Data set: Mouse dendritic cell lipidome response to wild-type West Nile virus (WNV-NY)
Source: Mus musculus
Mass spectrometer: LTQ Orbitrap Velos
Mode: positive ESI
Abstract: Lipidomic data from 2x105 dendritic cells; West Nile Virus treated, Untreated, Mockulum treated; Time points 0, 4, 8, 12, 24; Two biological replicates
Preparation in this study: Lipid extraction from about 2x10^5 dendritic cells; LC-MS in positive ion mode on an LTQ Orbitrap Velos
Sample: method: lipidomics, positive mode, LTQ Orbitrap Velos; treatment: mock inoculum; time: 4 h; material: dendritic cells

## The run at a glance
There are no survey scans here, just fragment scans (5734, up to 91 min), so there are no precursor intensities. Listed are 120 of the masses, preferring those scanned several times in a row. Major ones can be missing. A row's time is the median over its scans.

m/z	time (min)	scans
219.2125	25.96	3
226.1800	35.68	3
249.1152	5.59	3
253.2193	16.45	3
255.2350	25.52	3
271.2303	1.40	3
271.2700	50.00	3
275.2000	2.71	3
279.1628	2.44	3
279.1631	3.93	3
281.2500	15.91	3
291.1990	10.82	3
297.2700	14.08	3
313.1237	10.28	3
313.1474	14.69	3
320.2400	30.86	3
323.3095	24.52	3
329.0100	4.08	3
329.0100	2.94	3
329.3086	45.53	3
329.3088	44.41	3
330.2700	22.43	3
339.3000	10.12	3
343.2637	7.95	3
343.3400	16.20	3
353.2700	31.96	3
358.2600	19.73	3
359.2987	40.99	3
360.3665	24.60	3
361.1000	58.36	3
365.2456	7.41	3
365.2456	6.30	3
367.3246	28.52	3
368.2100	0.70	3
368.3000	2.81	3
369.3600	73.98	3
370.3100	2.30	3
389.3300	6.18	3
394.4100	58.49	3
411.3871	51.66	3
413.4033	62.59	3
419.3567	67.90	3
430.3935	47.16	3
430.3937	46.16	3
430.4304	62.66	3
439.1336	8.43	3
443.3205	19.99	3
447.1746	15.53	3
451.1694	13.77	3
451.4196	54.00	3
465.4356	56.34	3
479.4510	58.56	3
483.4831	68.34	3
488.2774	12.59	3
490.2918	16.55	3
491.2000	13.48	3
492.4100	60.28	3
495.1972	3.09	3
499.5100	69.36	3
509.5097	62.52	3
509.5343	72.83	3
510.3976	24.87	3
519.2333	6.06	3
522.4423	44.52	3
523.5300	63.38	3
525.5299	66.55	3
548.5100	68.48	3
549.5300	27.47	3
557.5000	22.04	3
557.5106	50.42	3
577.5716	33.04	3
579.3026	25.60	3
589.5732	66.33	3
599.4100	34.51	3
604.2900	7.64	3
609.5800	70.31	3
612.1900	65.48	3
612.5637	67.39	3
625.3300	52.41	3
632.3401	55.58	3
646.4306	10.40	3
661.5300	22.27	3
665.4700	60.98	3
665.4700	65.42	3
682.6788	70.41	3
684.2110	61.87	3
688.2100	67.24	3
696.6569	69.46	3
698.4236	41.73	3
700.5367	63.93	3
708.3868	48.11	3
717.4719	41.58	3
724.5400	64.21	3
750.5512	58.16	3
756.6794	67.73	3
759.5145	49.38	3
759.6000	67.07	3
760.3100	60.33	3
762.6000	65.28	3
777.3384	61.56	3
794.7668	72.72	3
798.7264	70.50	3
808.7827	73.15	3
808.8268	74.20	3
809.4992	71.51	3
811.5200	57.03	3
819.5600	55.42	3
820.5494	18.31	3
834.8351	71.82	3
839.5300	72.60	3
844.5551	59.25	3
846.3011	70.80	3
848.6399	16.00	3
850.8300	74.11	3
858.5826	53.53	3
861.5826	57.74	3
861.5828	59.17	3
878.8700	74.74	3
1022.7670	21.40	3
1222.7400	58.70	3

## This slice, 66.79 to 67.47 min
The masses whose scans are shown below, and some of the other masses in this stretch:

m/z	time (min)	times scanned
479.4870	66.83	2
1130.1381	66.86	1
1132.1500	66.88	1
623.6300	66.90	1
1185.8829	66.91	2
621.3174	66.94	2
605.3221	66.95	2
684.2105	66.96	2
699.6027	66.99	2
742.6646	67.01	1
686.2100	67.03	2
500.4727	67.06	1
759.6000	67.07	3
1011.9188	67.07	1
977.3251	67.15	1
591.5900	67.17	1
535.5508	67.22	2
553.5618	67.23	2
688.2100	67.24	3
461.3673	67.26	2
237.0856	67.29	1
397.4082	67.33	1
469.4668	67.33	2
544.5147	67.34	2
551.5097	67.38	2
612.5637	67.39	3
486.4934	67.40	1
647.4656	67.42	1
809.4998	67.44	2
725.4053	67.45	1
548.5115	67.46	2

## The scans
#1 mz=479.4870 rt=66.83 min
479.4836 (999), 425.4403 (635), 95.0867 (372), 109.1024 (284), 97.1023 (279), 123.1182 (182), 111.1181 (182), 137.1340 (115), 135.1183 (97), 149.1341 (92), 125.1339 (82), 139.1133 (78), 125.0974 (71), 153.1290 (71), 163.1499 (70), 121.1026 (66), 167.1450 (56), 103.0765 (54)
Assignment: Formula candidates: C32H63O2+, score 0.75. Under C32H63O2+: assigned ions: 425.4403 C28H57O2+, 167.1450 C11H19O+, 163.1499 C12H19+, 153.1290 C10H17O+, 149.1341 C11H17+, 139.1133 C9H15O+, 137.1340 C10H17+, 135.1183 C10H15+, 125.1339 C9H17+, 125.0974 C8H13O+, 123.1182 C9H15+, 121.1026 C9H13+, 111.1181 C8H15+, 109.1024 C8H13+, 103.0765 C5H11O2+, 97.1023 C7H13+, 95.0867 C7H11+. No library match.

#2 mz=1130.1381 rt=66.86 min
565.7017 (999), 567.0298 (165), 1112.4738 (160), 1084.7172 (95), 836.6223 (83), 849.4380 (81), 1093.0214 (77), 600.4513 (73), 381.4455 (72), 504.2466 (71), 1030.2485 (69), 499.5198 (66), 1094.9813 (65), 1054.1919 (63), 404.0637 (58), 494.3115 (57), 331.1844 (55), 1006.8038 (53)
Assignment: The ion is C72H145N4O4+. This ion alone may not settle the call. Much of the strong signal is not assigned to this ion.

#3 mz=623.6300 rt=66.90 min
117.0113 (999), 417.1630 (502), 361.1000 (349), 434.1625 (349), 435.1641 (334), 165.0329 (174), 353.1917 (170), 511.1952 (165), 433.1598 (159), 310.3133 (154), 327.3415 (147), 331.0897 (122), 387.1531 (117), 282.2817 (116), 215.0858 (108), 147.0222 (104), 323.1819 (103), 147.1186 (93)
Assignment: Low-mass fragments fit 147.1186 C11H15+. No confident formula. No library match.

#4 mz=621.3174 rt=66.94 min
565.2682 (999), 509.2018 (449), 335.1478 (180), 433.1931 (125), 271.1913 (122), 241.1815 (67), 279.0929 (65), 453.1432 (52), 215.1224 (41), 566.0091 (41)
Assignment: The ion is C33H51O7P2+. A better scan would help confirm this.

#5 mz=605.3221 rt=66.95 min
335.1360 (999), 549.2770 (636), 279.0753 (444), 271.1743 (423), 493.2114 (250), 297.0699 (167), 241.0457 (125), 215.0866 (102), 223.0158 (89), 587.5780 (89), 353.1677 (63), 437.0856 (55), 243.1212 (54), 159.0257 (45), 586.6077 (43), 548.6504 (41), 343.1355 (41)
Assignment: The ion is C33H51O6P2+. A better scan would help confirm this.

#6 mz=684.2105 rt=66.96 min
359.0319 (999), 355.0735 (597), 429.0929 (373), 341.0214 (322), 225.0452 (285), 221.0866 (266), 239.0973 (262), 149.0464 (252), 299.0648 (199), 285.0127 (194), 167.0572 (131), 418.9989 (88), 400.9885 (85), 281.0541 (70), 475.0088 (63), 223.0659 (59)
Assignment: Reads as siloxane background ion.

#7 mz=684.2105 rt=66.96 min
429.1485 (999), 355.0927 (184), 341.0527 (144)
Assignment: Reads as siloxane background ion. A better scan would help confirm this.

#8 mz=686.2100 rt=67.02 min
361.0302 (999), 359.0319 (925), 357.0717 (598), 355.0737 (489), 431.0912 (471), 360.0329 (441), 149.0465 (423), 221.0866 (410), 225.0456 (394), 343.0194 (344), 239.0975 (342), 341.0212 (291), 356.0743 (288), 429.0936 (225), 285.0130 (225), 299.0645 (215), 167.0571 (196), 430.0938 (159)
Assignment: Reads as siloxane background ion.

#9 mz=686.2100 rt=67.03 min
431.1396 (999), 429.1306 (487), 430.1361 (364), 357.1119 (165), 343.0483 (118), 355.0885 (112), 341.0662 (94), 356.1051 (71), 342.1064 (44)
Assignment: Reads as siloxane background ion. A better scan would help confirm this.

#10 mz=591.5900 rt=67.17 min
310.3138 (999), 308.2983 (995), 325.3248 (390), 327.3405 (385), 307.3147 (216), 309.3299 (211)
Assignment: Tentatively N-[2-[[(Z)-octadec-9-enoyl]amino]ethyl]octadecanamide, CCCCCCCCC=CCCCCCCCC(=O)NCCNC(=O)CCCCCCCCCCCCCCCCC or a related isomer (C38H74N2O2, [M+H]+). Likely class: Fatty Acyls.
Peaks:
  307.3147 = C20H39N2+
  308.2983 = C20H38NO+
  309.3299 = C20H41N2+
  310.3138 = C20H40NO+
  325.3248 = C20H41N2O+
  327.3405 = C20H43N2O+

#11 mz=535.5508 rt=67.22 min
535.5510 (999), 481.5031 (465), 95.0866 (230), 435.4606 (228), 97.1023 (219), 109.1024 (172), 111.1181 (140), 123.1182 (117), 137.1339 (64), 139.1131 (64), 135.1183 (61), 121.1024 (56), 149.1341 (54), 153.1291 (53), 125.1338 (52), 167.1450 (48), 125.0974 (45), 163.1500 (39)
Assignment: Reads as inorganic or metal-containing ion. A better scan would help confirm this.

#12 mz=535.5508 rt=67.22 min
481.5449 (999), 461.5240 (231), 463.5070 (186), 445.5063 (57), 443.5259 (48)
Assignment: Reads as inorganic or metal-containing ion.

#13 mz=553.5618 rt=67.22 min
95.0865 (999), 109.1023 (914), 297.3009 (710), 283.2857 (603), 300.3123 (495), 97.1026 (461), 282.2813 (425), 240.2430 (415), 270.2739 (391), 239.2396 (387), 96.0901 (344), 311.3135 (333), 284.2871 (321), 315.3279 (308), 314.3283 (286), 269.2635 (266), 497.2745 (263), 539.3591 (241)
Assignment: Low-mass fragments fit 109.1023 C8H13+, 97.1026 C7H13+, 95.0865 C7H11+. No confident formula. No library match.

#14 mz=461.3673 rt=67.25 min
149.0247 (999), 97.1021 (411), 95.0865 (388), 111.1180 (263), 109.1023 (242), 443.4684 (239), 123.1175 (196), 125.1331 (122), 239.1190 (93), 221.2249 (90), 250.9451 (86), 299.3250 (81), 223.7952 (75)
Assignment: Likely formula C29H48O4 ([M+H]+, ion C29H49O4+). Likely class: Benzene and substituted derivatives.
Peaks:
  95.0865 = C7H11+
  97.1021 = C7H13+
  109.1023 = C8H13+
  111.1180 = C8H15+
  123.1175 = C9H15+
  125.1331 = C9H17+
  149.0247 = C8H5O3+
Chance of each structure for C29H48O4 [M+H]+:
  1-O-decyl 2-O-undecyl benzene-1,2-dicarboxylate, CCCCCCCCCCCOC(=O)c1ccccc1C(=O)OCCCCCCCCCC (0.19)
  2-henicosoxycarbonylbenzoic acid, CCCCCCCCCCCCCCCCCCCCCOC(=O)c1ccccc1C(=O)O (0.07)
  1-O-decyl 2-O-(9-methyldecyl) benzene-1,2-dicarboxylate, CCCCCCCCCCOC(=O)c1ccccc1C(=O)OCCCCCCCCC(C)C (0.03)
  not listed (0.71)

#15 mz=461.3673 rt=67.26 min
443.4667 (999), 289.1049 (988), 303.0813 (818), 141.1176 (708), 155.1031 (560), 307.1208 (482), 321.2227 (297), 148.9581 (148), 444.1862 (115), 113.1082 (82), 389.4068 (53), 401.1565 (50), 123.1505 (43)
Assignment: The ion is C29H49O4+. A better scan would help confirm this. Much of the strong signal is not assigned to this ion.

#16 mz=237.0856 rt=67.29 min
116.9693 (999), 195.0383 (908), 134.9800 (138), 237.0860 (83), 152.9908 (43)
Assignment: Likely calcium adduct ion: CaC8H21O3S+.

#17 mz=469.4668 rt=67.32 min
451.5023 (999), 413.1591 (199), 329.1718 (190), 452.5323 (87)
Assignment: Tentative composition C30H61O3+. A better scan would help confirm this.

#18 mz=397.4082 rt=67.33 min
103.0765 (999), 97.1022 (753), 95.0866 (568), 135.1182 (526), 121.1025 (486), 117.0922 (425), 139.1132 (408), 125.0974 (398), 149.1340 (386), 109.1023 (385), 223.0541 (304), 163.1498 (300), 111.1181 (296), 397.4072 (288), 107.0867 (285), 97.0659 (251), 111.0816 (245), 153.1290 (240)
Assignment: Likely formula C26H52O2 ([M+H]+, ion C26H53O2+). A better scan would help confirm this.
Peaks:
  95.0866 = C7H11+
  97.0659 = C6H9O+
  97.1022 = C7H13+
  103.0765 = C5H11O2+
  107.0867 = C8H11+
  109.1023 = C8H13+
  111.0816 = C7H11O+
  111.1181 = C8H15+
  117.0922 = C6H13O2+
  121.1025 = C9H13+
  125.0974 = C8H13O+
  135.1182 = C10H15+
  139.1132 = C9H15O+
  149.1340 = C11H17+
  153.1290 = C10H17O+
  163.1498 = C12H19+
  397.4072 = precursor
Chance of each structure for C26H52O2 [M+H]+:
  Methyl pentacosanoate, CCCCCCCCCCCCCCCCCCCCCCCCC(=O)OC (0.08)
  Ethyl tetracosanoate, CCCCCCCCCCCCCCCCCCCCCCCC(=O)OCC (0.03)
  not listed (0.89)

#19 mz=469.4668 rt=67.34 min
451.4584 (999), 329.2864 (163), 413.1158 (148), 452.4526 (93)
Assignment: Tentative composition C30H61O3+.
Peaks:
  451.4584 = C30H59O2+ (H2O lost)

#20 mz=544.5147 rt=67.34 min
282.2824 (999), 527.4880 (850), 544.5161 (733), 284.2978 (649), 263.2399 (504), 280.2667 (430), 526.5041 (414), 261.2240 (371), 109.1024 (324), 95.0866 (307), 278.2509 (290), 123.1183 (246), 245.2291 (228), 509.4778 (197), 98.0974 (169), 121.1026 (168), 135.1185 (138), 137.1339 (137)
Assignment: The ion is best explained as C36H66NO2+.
Peaks:
  95.0866 = C7H11+
  98.0974 = C6H12N+
  109.1024 = C8H13+
  121.1026 = C9H13+
  123.1183 = C9H15+
  135.1185 = C10H15+
  137.1339 = C10H17+
  245.2291 = C18H29+
  261.2240 = C18H29O+
  263.2399 = C18H31O+
  278.2509 = C18H32NO+
  280.2667 = C18H34NO+
  282.2824 = C18H36NO+
  284.2978 = C18H38NO+
  509.4778 = C36H61O+ (H2O + NH3 lost)
  526.5041 = C36H64NO+ (H2O lost)
  527.4880 = C36H63O2+ (NH3 lost)
  544.5161 = precursor

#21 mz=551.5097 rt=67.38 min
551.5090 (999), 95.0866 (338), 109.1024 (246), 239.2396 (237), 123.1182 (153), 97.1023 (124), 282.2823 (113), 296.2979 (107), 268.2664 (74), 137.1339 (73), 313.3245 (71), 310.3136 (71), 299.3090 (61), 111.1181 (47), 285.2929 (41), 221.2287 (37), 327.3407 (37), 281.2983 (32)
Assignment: The ion is C35H67O4+. Likely class: Glycerolipids.
Peaks:
  95.0866 = C7H11+
  97.1023 = C7H13+
  109.1024 = C8H13+
  111.1181 = C8H15+
  123.1182 = C9H15+
  137.1339 = C10H17+
  221.2287 = C16H29+
  239.2396 = C16H31O+
  551.5090 = precursor

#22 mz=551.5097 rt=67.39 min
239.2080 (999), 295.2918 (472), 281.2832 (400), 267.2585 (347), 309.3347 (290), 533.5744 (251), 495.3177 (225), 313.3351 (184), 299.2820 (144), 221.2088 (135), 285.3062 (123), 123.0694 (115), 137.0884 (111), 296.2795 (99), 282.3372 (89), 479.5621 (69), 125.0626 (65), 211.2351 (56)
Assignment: The ion is C35H67O4+. A better scan would help confirm this. Much of the strong signal is not assigned to this ion.

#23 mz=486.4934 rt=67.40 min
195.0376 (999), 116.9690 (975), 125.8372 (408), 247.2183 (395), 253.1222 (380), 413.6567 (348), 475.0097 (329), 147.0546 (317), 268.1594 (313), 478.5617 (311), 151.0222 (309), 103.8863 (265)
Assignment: Tentative composition C30H64NO3+. A better scan would help confirm this.

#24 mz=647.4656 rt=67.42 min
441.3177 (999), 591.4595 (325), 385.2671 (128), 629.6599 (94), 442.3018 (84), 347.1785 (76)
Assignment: The ion is C42H64O3P+. A better scan would help confirm this.

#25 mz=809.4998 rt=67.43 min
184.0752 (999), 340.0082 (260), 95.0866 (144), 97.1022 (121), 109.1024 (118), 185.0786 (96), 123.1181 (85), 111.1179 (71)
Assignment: Low-mass fragments fit 123.1181 C9H15+, 111.1179 C8H15+, 109.1024 C8H13+, 97.1022 C7H13+, 95.0866 C7H11+. No confident formula. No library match.

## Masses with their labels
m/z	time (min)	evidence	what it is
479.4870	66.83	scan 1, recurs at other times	not assigned (perhaps background, or a peak's tail)
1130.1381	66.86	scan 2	probably C72H145N4O4+ (the spectrum may be mixed)
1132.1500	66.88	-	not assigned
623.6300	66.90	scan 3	not assigned
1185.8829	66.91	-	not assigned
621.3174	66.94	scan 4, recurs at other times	probably C33H51O7P2+ (perhaps background, or a peak's tail)
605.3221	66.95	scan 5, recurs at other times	probably C33H51O6P2+ (perhaps background, or a peak's tail)
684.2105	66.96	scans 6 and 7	probably a siloxane background ion
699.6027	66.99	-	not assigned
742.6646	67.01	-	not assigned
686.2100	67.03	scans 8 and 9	probably a siloxane background ion
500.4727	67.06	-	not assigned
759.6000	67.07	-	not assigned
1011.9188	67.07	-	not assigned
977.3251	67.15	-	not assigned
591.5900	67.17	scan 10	tentatively N-[2-[[(Z)-octadec-9-enoyl]amino]ethyl]octadecanamide or an isomer, C38H74N2O2 [M+H]+, usually a lab contaminant
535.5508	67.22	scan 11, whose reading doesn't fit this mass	not assigned
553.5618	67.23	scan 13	not assigned
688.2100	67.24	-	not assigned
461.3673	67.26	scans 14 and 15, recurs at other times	probably C29H48O4 [M+H]+ (perhaps background, or a peak's tail)
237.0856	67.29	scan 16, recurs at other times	probably a calcium adduct ion (perhaps background, or a peak's tail)
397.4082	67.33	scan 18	probably C26H52O2 [M+H]+
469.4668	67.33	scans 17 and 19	tentatively C30H61O3+
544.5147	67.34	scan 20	C36H66NO2+
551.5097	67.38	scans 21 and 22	C35H67O4+
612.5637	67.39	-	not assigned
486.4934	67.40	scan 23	tentatively C30H64NO3+
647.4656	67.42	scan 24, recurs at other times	probably C42H64O3P+ (perhaps background, or a peak's tail)
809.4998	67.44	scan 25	not assigned
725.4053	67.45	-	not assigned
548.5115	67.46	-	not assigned